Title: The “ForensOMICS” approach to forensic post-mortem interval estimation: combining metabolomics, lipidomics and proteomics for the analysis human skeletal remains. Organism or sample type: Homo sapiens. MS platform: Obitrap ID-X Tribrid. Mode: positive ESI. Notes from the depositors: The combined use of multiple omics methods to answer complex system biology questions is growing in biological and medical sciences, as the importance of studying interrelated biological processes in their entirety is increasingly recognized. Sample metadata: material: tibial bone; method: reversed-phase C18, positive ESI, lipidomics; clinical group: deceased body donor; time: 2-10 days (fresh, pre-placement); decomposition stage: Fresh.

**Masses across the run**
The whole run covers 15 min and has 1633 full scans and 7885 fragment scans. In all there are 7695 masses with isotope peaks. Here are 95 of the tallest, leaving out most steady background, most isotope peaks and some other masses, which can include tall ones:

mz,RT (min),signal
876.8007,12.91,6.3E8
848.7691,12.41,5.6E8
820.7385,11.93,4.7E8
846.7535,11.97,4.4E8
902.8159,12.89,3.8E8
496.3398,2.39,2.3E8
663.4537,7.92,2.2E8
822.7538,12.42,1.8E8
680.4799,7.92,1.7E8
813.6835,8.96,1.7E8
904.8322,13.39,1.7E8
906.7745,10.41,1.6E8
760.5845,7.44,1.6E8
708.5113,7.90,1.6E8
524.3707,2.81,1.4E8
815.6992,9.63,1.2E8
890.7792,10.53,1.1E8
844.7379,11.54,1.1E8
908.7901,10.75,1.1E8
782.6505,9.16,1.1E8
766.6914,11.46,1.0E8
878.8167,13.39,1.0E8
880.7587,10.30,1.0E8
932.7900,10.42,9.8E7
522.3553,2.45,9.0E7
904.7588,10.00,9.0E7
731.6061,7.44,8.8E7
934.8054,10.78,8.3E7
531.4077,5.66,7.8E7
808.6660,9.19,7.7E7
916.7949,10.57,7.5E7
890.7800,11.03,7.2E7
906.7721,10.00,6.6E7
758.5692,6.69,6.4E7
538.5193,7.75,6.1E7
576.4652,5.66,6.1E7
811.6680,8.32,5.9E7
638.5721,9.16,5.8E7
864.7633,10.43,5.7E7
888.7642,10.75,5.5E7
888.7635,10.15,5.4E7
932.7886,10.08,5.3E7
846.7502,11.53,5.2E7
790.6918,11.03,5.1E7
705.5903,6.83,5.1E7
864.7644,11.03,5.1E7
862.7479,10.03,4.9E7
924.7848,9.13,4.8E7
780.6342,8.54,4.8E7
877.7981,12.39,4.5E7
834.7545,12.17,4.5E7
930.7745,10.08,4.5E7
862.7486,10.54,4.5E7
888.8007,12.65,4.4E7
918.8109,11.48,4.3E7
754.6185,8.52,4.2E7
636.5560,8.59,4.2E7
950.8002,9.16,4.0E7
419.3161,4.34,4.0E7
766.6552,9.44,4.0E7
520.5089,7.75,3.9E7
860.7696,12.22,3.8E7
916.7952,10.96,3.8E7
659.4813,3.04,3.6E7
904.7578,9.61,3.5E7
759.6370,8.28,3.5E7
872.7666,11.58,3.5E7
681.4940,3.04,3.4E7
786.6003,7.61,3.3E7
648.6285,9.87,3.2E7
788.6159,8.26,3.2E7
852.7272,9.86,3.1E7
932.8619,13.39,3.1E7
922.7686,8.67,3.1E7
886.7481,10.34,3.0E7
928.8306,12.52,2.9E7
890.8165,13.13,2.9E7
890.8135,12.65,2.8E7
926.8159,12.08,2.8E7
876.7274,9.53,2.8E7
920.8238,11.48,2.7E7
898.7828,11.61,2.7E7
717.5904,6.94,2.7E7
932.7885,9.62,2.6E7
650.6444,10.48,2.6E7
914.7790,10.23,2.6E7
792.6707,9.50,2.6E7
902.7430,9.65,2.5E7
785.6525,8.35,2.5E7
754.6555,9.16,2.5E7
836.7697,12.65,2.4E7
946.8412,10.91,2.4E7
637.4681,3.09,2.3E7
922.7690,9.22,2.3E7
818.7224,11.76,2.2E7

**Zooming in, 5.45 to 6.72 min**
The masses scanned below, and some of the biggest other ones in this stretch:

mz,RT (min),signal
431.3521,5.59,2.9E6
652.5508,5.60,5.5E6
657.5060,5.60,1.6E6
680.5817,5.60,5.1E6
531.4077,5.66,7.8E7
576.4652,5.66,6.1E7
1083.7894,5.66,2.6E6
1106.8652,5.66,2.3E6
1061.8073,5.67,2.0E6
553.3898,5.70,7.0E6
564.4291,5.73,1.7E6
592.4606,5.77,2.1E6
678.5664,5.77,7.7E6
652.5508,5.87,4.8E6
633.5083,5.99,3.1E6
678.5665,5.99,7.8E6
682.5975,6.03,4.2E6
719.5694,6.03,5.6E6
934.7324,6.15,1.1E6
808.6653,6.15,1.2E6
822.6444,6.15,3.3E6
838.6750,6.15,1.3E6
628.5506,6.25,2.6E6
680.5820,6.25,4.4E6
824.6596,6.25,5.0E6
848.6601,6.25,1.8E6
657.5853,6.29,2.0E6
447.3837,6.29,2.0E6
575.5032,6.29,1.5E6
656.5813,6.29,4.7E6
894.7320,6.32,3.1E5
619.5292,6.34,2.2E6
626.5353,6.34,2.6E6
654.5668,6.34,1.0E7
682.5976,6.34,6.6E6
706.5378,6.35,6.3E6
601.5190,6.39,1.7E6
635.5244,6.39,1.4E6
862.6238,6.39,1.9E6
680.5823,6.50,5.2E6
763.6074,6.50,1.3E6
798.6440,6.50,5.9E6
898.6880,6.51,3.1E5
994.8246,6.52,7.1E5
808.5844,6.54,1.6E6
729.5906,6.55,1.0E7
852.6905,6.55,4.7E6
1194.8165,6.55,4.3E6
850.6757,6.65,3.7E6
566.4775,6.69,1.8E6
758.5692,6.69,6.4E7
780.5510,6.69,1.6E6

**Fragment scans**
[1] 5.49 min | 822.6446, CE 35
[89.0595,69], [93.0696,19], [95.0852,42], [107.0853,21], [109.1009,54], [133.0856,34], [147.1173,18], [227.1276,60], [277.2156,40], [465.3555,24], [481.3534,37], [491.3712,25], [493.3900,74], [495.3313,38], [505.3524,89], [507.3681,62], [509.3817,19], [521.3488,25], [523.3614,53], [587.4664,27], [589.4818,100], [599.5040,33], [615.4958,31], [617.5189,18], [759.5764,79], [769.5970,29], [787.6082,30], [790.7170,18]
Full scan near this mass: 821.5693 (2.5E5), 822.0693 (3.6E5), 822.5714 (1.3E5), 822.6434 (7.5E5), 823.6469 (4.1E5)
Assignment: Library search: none. No formula scored well. Mass differences fit H2O + NH3 to 787.6082. Small ions: 133.0856 C6H13O3+, 109.1009 C8H13+, 107.0853 C8H11+, 95.0852 C7H11+, 93.0696 C7H9+, 89.0595 C4H9O2+. Possible markers: 133.0856 (polyethylene glycol unit), 89.0595 (polyethylene glycol unit).

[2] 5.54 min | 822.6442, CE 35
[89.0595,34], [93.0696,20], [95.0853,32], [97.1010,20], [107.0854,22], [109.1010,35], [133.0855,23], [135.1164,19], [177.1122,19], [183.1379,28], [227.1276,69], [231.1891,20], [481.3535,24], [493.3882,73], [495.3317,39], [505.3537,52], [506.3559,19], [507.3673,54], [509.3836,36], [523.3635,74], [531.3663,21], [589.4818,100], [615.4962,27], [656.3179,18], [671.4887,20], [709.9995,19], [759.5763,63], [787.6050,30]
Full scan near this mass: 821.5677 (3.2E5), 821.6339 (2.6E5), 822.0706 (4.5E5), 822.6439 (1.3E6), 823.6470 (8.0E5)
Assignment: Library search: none. No formula scored well. Mass differences fit H2O + NH3 to 787.6050. Small ions: 135.1164 C10H15+, 133.0855 C6H13O3+, 109.1010 C8H13+, 107.0854 C8H11+, 97.1010 C7H13+, 95.0853 C7H11+, 93.0696 C7H9+, 89.0595 C4H9O2+. Possible markers: 133.0855 (polyethylene glycol unit), 89.0595 (polyethylene glycol unit).

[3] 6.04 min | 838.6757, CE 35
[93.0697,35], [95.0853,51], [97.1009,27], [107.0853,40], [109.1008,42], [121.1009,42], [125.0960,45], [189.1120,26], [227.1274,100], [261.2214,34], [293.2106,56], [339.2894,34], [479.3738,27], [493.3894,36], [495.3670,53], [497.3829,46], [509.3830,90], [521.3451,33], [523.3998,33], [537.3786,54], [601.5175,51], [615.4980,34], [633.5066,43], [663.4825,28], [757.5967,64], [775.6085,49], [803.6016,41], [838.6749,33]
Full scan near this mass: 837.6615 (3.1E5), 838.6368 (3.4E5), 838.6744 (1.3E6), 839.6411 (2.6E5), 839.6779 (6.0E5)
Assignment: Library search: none. No formula scored well. Small ions: 125.0960 C8H13O+, 121.1009 C9H13+, 109.1008 C8H13+, 107.0853 C8H11+, 97.1009 C7H13+, 95.0853 C7H11+, 93.0697 C7H9+.

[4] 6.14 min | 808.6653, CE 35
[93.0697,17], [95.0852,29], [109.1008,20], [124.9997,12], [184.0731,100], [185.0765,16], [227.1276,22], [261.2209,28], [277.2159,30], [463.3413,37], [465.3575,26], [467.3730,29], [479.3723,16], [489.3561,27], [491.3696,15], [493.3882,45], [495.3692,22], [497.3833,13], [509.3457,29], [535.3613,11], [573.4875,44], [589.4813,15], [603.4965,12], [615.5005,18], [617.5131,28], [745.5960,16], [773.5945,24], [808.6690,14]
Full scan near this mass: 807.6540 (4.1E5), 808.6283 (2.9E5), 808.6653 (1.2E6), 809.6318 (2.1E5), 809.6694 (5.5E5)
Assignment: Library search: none. No formula scored well. Small ions: 109.1008 C8H13+, 95.0852 C7H11+, 93.0697 C7H9+.

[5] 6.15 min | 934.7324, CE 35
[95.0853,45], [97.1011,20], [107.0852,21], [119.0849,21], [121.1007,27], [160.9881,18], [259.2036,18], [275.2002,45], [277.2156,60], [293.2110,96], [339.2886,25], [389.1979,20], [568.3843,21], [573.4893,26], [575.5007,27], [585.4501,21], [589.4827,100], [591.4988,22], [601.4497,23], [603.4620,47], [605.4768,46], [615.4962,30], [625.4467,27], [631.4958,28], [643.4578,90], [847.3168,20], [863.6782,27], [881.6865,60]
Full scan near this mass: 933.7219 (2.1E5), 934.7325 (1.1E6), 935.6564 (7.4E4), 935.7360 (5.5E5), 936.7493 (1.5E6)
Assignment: Best ion formula, uncertain: C55H100NO10+.
Fragment ions:
- 95.0853 C7H11+
- 97.1011 C7H13+
- 107.0852 C8H11+
- 119.0849 C9H11+
- 121.1007 C9H13+
- 275.2002 C18H27O2+
- 277.2156 C18H29O2+
- 293.2110 C18H29O3+
- 339.2886 C21H39O3+
- 389.1979 C25H27NO3+•
- 568.3843 C31H54NO8+
- 575.5007 C37H67O4+
- 585.4501 C37H61O5+
- 589.4827 C37H65O5+
- 591.4988 C37H67O5+
- 603.4620 C37H63O6+
- 605.4768 C37H65O6+
- 615.4962 C39H67O5+
- 881.6865 C55H93O8+ (2 H2O + NH3 lost)

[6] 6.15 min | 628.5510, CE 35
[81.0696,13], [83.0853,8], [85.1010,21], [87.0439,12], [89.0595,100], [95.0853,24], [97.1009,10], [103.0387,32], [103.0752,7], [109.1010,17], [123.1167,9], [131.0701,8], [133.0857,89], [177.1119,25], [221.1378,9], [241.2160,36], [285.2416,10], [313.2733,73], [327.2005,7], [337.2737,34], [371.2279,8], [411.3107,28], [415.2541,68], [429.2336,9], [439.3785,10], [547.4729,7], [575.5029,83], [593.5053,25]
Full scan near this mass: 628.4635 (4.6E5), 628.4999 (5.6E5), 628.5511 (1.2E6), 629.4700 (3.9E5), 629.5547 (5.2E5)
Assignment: Best ion formula, uncertain: C37H74NO6+.
Fragment ions:
- 81.0696 C6H9+
- 83.0853 C6H11+
- 85.1010 C6H13+
- 87.0439 C4H7O2+
- 95.0853 C7H11+
- 97.1009 C7H13+
- 103.0387 C4H7O3+
- 103.0752 C5H11O2+
- 109.1010 C8H13+
- 123.1167 C9H15+
- 131.0701 C6H11O3+
- 241.2160 C15H29O2+
- 285.2416 C17H33O3+
- 313.2733 C19H37O3+
- 337.2737 C21H37O3+
- 439.3785 C27H51O4+
- 547.4729 C35H63O4+
- 575.5029 C37H67O4+ (2 H2O + NH3 lost)

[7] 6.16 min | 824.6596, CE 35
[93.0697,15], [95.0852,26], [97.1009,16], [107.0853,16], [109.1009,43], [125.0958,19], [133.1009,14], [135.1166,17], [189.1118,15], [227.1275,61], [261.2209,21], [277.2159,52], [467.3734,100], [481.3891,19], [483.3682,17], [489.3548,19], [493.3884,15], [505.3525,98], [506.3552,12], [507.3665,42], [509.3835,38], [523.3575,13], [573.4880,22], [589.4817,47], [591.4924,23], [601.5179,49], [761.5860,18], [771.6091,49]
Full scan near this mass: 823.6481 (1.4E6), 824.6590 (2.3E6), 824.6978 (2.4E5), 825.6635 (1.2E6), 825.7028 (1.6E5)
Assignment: Best ion formula, uncertain: C48H90NO9+.
Fragment ions:
- 93.0697 C7H9+
- 95.0852 C7H11+
- 97.1009 C7H13+
- 107.0853 C8H11+
- 109.1009 C8H13+
- 125.0958 C8H13O+
- 133.1009 C10H13+
- 135.1166 C10H15+
- 189.1118 C9H17O4+
- 227.1275 C12H19O4+
- 261.2209 C18H29O+
- 277.2159 C18H29O2+
- 467.3734 C28H51O5+
- 481.3891 C29H53O5+
- 483.3682 C28H51O6+
- 493.3884 C30H53O5+
- 507.3665 C30H51O6+
- 509.3835 C30H53O6+
- 573.4880 C37H65O4+
- 589.4817 C37H65O5+
- 601.5179 C39H69O4+
- 771.6091 C48H83O7+ (2 H2O + NH3 lost)

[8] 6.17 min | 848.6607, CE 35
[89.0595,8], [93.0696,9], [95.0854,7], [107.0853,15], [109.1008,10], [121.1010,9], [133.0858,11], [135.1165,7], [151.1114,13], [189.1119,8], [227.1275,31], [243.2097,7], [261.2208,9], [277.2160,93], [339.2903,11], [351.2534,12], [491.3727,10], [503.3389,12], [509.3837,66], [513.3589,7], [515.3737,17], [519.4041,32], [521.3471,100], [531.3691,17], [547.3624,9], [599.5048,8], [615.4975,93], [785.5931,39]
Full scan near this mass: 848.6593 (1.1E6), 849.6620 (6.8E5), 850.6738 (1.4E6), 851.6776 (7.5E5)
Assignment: Best ion formula, uncertain: C50H90NO9+.
Fragment ions:
- 93.0696 C7H9+
- 95.0854 C7H11+
- 107.0853 C8H11+
- 109.1008 C8H13+
- 121.1010 C9H13+
- 135.1165 C10H15+
- 151.1114 C10H15O+
- 189.1119 C9H17O4+
- 227.1275 C12H19O4+
- 243.2097 C18H27+
- 261.2208 C18H29O+
- 277.2160 C18H29O2+
- 339.2903 C24H37N+•
- 351.2534 C21H35O4+
- 491.3727 C30H51O5+
- 509.3837 C30H53O6+
- 515.3737 C32H51O5+
- 519.4041 C32H55O5+
- 521.3471 C30H49O7+
- 547.3624 C32H51O7+
- 615.4975 C39H67O5+
- 785.5931 C48H81O8+

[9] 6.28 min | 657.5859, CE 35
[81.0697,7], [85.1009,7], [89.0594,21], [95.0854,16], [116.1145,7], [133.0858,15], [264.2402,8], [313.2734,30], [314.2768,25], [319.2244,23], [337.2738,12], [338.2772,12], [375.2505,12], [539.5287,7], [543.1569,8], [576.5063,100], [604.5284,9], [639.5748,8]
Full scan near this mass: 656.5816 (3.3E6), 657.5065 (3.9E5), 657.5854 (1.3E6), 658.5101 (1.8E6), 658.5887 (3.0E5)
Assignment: Best ion formula, uncertain: C39H78NO6+. What was isolated is the M+1 isotope of that ion.

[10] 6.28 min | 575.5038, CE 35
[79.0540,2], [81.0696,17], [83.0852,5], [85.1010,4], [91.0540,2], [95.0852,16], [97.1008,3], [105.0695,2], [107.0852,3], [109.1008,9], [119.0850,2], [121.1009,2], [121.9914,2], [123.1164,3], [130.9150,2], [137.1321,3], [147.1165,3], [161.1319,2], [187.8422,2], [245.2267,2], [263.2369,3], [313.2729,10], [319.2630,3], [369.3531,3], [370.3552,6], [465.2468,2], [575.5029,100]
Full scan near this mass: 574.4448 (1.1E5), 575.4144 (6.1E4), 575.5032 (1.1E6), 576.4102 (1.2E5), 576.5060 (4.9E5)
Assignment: Likely formula C37H68O5 ([M+H-H2O]+, ion C37H67O4+). Class: Glycerolipids.
Fragment ions:
- 79.0540 C6H7+
- 81.0696 C6H9+
- 83.0852 C6H11+
- 85.1010 C6H13+
- 91.0540 C7H7+
- 95.0852 C7H11+
- 97.1008 C7H13+
- 105.0695 C8H9+
- 107.0852 C8H11+
- 109.1008 C8H13+
- 119.0850 C9H11+
- 121.1009 C9H13+
- 123.1164 C9H15+
- 137.1321 C10H17+
- 147.1165 C11H15+
- 161.1319 C12H17+
- 245.2267 C18H29+
- 263.2369 C18H31O+
- 313.2729 C19H37O3+
- 319.2630 C21H35O2+
- 575.5029 C37H67O4+ precursor

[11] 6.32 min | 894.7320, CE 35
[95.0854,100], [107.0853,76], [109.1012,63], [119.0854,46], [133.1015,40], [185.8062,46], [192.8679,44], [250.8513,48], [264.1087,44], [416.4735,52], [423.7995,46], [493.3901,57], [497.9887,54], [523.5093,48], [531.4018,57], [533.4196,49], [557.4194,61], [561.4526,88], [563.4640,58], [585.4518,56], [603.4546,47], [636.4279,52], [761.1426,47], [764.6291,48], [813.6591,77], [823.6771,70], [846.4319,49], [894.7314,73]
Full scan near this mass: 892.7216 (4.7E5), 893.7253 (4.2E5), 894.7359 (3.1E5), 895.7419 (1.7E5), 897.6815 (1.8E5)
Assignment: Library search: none. No formula scored well. Small ions: 133.1015 C10H13+, 119.0854 C9H11+, 109.1012 C8H13+, 107.0853 C8H11+, 95.0854 C7H11+.

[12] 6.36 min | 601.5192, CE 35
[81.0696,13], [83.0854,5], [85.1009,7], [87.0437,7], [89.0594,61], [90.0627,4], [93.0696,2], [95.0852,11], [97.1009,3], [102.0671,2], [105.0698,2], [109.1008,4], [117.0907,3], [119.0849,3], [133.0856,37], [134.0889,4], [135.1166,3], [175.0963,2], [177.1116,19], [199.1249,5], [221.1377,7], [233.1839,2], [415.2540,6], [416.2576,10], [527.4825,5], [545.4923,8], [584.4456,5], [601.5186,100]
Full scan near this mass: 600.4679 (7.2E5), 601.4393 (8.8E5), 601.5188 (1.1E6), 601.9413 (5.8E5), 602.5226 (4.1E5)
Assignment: Ion formula C39H69O4+; adduct and structure open. This ion alone may not settle the call.
Fragment ions:
- 81.0696 C6H9+
- 83.0854 C6H11+
- 85.1009 C6H13+
- 87.0437 C4H7O2+
- 95.0852 C7H11+
- 97.1009 C7H13+
- 109.1008 C8H13+
- 117.0907 C6H13O2+
- 119.0849 C9H11+
- 135.1166 C10H15+
- 527.4825 C36H63O2+ (C3H6O2 lost)
- 545.4923 C36H65O3+ (C3H4O lost)
- 601.5186 C39H69O4+ precursor

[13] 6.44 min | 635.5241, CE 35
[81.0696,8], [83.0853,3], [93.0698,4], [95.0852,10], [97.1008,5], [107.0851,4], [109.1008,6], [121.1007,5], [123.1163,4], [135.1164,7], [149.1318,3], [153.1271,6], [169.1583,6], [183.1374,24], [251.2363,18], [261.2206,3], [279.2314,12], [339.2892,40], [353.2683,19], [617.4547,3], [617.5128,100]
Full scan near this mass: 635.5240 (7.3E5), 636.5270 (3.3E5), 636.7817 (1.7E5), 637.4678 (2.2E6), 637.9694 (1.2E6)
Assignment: Best ion formula, uncertain: C39H71O6+.
Fragment ions:
- 81.0696 C6H9+
- 93.0698 C7H9+
- 95.0852 C7H11+
- 97.1008 C7H13+
- 109.1008 C8H13+
- 121.1007 C9H13+
- 123.1163 C9H15+
- 135.1164 C10H15+
- 153.1271 C10H17O+
- 169.1583 C11H21O+
- 183.1374 C11H19O2+
- 251.2363 C17H31O+
- 279.2314 C18H31O2+
- 339.2892 C21H39O3+
- 353.2683 C21H37O4+
- 617.5128 C39H69O5+ (H2O lost)

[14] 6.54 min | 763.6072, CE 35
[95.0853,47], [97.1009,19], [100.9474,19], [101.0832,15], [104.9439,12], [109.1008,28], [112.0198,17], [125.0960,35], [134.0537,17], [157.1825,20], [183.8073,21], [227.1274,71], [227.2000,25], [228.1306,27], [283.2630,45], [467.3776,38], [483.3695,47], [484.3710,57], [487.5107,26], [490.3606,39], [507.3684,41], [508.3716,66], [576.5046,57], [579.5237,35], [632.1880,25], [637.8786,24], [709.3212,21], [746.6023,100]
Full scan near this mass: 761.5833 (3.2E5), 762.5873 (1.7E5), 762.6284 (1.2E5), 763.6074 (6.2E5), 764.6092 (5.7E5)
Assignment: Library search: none. No formula scored well. Small ions: 125.0960 C8H13O+, 109.1008 C8H13+, 97.1009 C7H13+, 95.0853 C7H11+.

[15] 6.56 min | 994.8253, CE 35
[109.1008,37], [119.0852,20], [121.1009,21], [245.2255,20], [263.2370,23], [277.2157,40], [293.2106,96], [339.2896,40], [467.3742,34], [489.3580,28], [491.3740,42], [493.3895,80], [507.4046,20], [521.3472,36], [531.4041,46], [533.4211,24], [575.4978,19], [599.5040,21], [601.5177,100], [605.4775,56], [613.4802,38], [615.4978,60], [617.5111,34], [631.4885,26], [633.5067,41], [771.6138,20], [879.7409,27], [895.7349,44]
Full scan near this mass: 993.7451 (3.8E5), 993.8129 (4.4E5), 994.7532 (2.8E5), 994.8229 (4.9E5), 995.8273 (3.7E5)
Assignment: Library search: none. No formula scored well. Small ions: 121.1009 C9H13+, 119.0852 C9H11+, 109.1008 C8H13+.

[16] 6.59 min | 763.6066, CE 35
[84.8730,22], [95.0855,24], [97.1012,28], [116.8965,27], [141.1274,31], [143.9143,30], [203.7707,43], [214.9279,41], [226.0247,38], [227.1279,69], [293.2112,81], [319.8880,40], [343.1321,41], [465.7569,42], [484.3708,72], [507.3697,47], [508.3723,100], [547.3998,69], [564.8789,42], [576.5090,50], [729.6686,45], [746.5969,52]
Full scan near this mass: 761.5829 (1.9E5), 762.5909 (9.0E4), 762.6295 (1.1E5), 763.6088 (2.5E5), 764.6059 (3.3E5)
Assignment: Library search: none. No formula scored well. Small ions: 141.1274 C9H17O+, 97.1012 C7H13+, 95.0855 C7H11+.

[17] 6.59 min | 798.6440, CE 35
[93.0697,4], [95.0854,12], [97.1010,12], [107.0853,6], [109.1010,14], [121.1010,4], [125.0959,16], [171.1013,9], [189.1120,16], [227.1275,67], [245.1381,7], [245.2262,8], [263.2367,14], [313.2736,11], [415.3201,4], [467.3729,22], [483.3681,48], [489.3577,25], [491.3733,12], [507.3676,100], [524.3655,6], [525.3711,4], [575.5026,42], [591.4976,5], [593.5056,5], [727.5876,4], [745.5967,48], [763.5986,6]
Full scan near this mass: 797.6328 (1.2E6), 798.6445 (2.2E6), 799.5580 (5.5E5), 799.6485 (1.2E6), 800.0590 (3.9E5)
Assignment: Best ion formula, uncertain: C46H88NO9+.
Fragment ions:
- 95.0854 C7H11+
- 97.1010 C7H13+
- 107.0853 C8H11+
- 109.1010 C8H13+
- 125.0959 C8H13O+
- 171.1013 C9H15O3+
- 189.1120 C9H17O4+
- 227.1275 C12H19O4+
- 245.1381 C12H21O5+
- 245.2262 C18H29+
- 263.2367 C18H31O+
- 313.2736 C19H37O3+
- 467.3729 C28H51O5+
- 483.3681 C28H51O6+
- 575.5026 C37H67O4+
- 591.4976 C37H67O5+
- 745.5967 C46H81O7+ (2 H2O + NH3 lost)

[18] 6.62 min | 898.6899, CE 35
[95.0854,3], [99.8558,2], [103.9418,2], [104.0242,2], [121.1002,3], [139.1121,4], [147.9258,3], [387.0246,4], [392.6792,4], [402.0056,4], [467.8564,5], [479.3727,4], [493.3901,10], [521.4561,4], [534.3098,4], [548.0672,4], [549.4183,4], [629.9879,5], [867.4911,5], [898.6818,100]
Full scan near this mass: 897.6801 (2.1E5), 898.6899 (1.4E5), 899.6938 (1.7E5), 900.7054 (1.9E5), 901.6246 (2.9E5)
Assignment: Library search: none. No formula scored well. Small ions: 139.1121 C9H15O+, 95.0854 C7H11+.

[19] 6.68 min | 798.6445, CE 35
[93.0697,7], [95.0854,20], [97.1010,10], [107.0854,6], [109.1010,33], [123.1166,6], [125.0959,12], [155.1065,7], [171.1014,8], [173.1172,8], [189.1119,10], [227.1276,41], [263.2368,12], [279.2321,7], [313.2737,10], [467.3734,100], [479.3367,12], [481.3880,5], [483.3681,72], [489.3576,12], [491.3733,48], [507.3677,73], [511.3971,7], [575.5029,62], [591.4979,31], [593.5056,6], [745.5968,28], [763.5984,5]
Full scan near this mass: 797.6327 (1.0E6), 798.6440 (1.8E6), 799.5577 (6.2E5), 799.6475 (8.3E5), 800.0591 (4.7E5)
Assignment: Best ion formula, uncertain: C46H88NO9+.
Fragment ions:
- 93.0697 C7H9+
- 95.0854 C7H11+
- 97.1010 C7H13+
- 107.0854 C8H11+
- 109.1010 C8H13+
- 123.1166 C9H15+
- 125.0959 C8H13O+
- 155.1065 C9H15O2+
- 171.1014 C9H15O3+
- 173.1172 C9H17O3+
- 189.1119 C9H17O4+
- 227.1276 C12H19O4+
- 263.2368 C18H31O+
- 279.2321 C18H31O2+
- 313.2737 C19H37O3+
- 467.3734 C28H51O5+
- 481.3880 C29H53O5+
- 483.3681 C28H51O6+
- 511.3971 C30H55O6+
- 575.5029 C37H67O4+
- 591.4979 C37H67O5+
- 745.5968 C46H81O7+ (2 H2O + NH3 lost)

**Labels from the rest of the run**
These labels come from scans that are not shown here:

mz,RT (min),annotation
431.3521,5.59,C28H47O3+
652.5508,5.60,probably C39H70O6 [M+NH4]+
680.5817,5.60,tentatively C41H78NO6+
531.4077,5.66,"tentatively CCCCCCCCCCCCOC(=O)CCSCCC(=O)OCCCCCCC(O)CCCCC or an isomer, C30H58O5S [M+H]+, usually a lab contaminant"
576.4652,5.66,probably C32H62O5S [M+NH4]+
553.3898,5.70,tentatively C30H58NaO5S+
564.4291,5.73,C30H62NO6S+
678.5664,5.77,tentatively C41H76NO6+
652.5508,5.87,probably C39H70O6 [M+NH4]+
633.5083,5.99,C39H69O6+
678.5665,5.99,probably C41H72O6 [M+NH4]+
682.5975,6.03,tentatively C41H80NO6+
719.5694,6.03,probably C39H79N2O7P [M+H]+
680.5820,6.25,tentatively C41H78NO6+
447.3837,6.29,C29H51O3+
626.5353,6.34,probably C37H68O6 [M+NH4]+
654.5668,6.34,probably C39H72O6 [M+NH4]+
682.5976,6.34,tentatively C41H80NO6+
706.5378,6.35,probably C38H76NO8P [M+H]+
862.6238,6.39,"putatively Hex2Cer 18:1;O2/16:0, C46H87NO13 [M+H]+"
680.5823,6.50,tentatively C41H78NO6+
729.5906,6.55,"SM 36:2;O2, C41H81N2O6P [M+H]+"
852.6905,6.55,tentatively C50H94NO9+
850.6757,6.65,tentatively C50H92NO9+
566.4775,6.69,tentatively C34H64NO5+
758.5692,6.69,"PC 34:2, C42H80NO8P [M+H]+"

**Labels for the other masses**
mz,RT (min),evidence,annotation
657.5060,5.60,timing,probably [M+Na]+ of the molecule that gives 652.5508 (C39H70O6)
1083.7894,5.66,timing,"probably [2M+Na]+ of the molecule that gives 531.4077 (tentatively CCCCCCCCCCCCOC(=O)CCSCCC(=O)OCCCCCCC(O)CCCCC or an isomer), usually a lab contaminant"
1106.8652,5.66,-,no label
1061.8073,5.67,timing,"probably [2M+H]+ of the molecule that gives 531.4077 (tentatively CCCCCCCCCCCCOC(=O)CCSCCC(=O)OCCCCCCC(O)CCCCC or an isomer), usually a lab contaminant"
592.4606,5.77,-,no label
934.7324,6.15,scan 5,tentatively C55H100NO10+
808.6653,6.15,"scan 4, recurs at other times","no label (perhaps background, or a peak's tail)"
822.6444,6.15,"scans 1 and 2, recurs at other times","no label (perhaps background, or a peak's tail)"
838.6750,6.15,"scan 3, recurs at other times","no label (perhaps background, or a peak's tail)"
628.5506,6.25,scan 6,tentatively C37H74NO6+
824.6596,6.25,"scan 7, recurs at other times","tentatively C48H90NO9+ (perhaps background, or a peak's tail)"
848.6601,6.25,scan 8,tentatively C50H90NO9+
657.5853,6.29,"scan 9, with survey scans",probably an isotope peak of 656.5813
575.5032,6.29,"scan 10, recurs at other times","probably C37H68O5 [M+H-H2O]+ (perhaps background, or a peak's tail)"
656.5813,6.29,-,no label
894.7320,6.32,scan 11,no label
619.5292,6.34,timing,probably [M+H-H2O]+ of the molecule that gives 654.5668 (C39H72O6)
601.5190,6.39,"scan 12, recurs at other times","probably C39H69O4+ (perhaps background, or a peak's tail)"
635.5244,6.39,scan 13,tentatively C39H71O6+
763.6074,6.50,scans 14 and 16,no label
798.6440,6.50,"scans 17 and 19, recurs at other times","tentatively C46H88NO9+ (perhaps background, or a peak's tail)"
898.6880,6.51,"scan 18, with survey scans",probably an isotope peak of 897.6780
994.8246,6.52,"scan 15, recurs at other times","no label (perhaps background, or a peak's tail)"
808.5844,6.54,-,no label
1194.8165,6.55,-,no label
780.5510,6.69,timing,probably [M+Na]+ of the molecule that gives 758.5692 (PC 34:2)

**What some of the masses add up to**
- At 5.60 min, 2 masses probably come from one molecule, C39H70O6: 652.5508 [M+NH4]+ and 657.5060 [M+Na]+.
- At 5.66 min, 3 masses probably come from one molecule, tentatively CCCCCCCCCCCCOC(=O)CCSCCC(=O)OCCCCCCC(O)CCCCC or an isomer (C30H58O5S), usually a lab contaminant: 531.4077 [M+H]+, 1061.8073 [2M+H]+ and 1083.7894 [2M+Na]+.
- At 6.34 min, 2 masses probably come from one molecule, C39H72O6: 654.5668 [M+NH4]+ and 619.5292 [M+H-H2O]+.
- At 6.69 min, 2 masses probably come from one molecule, PC 34:2 (C42H80NO8P): 758.5692 [M+H]+ and 780.5510 [M+Na]+.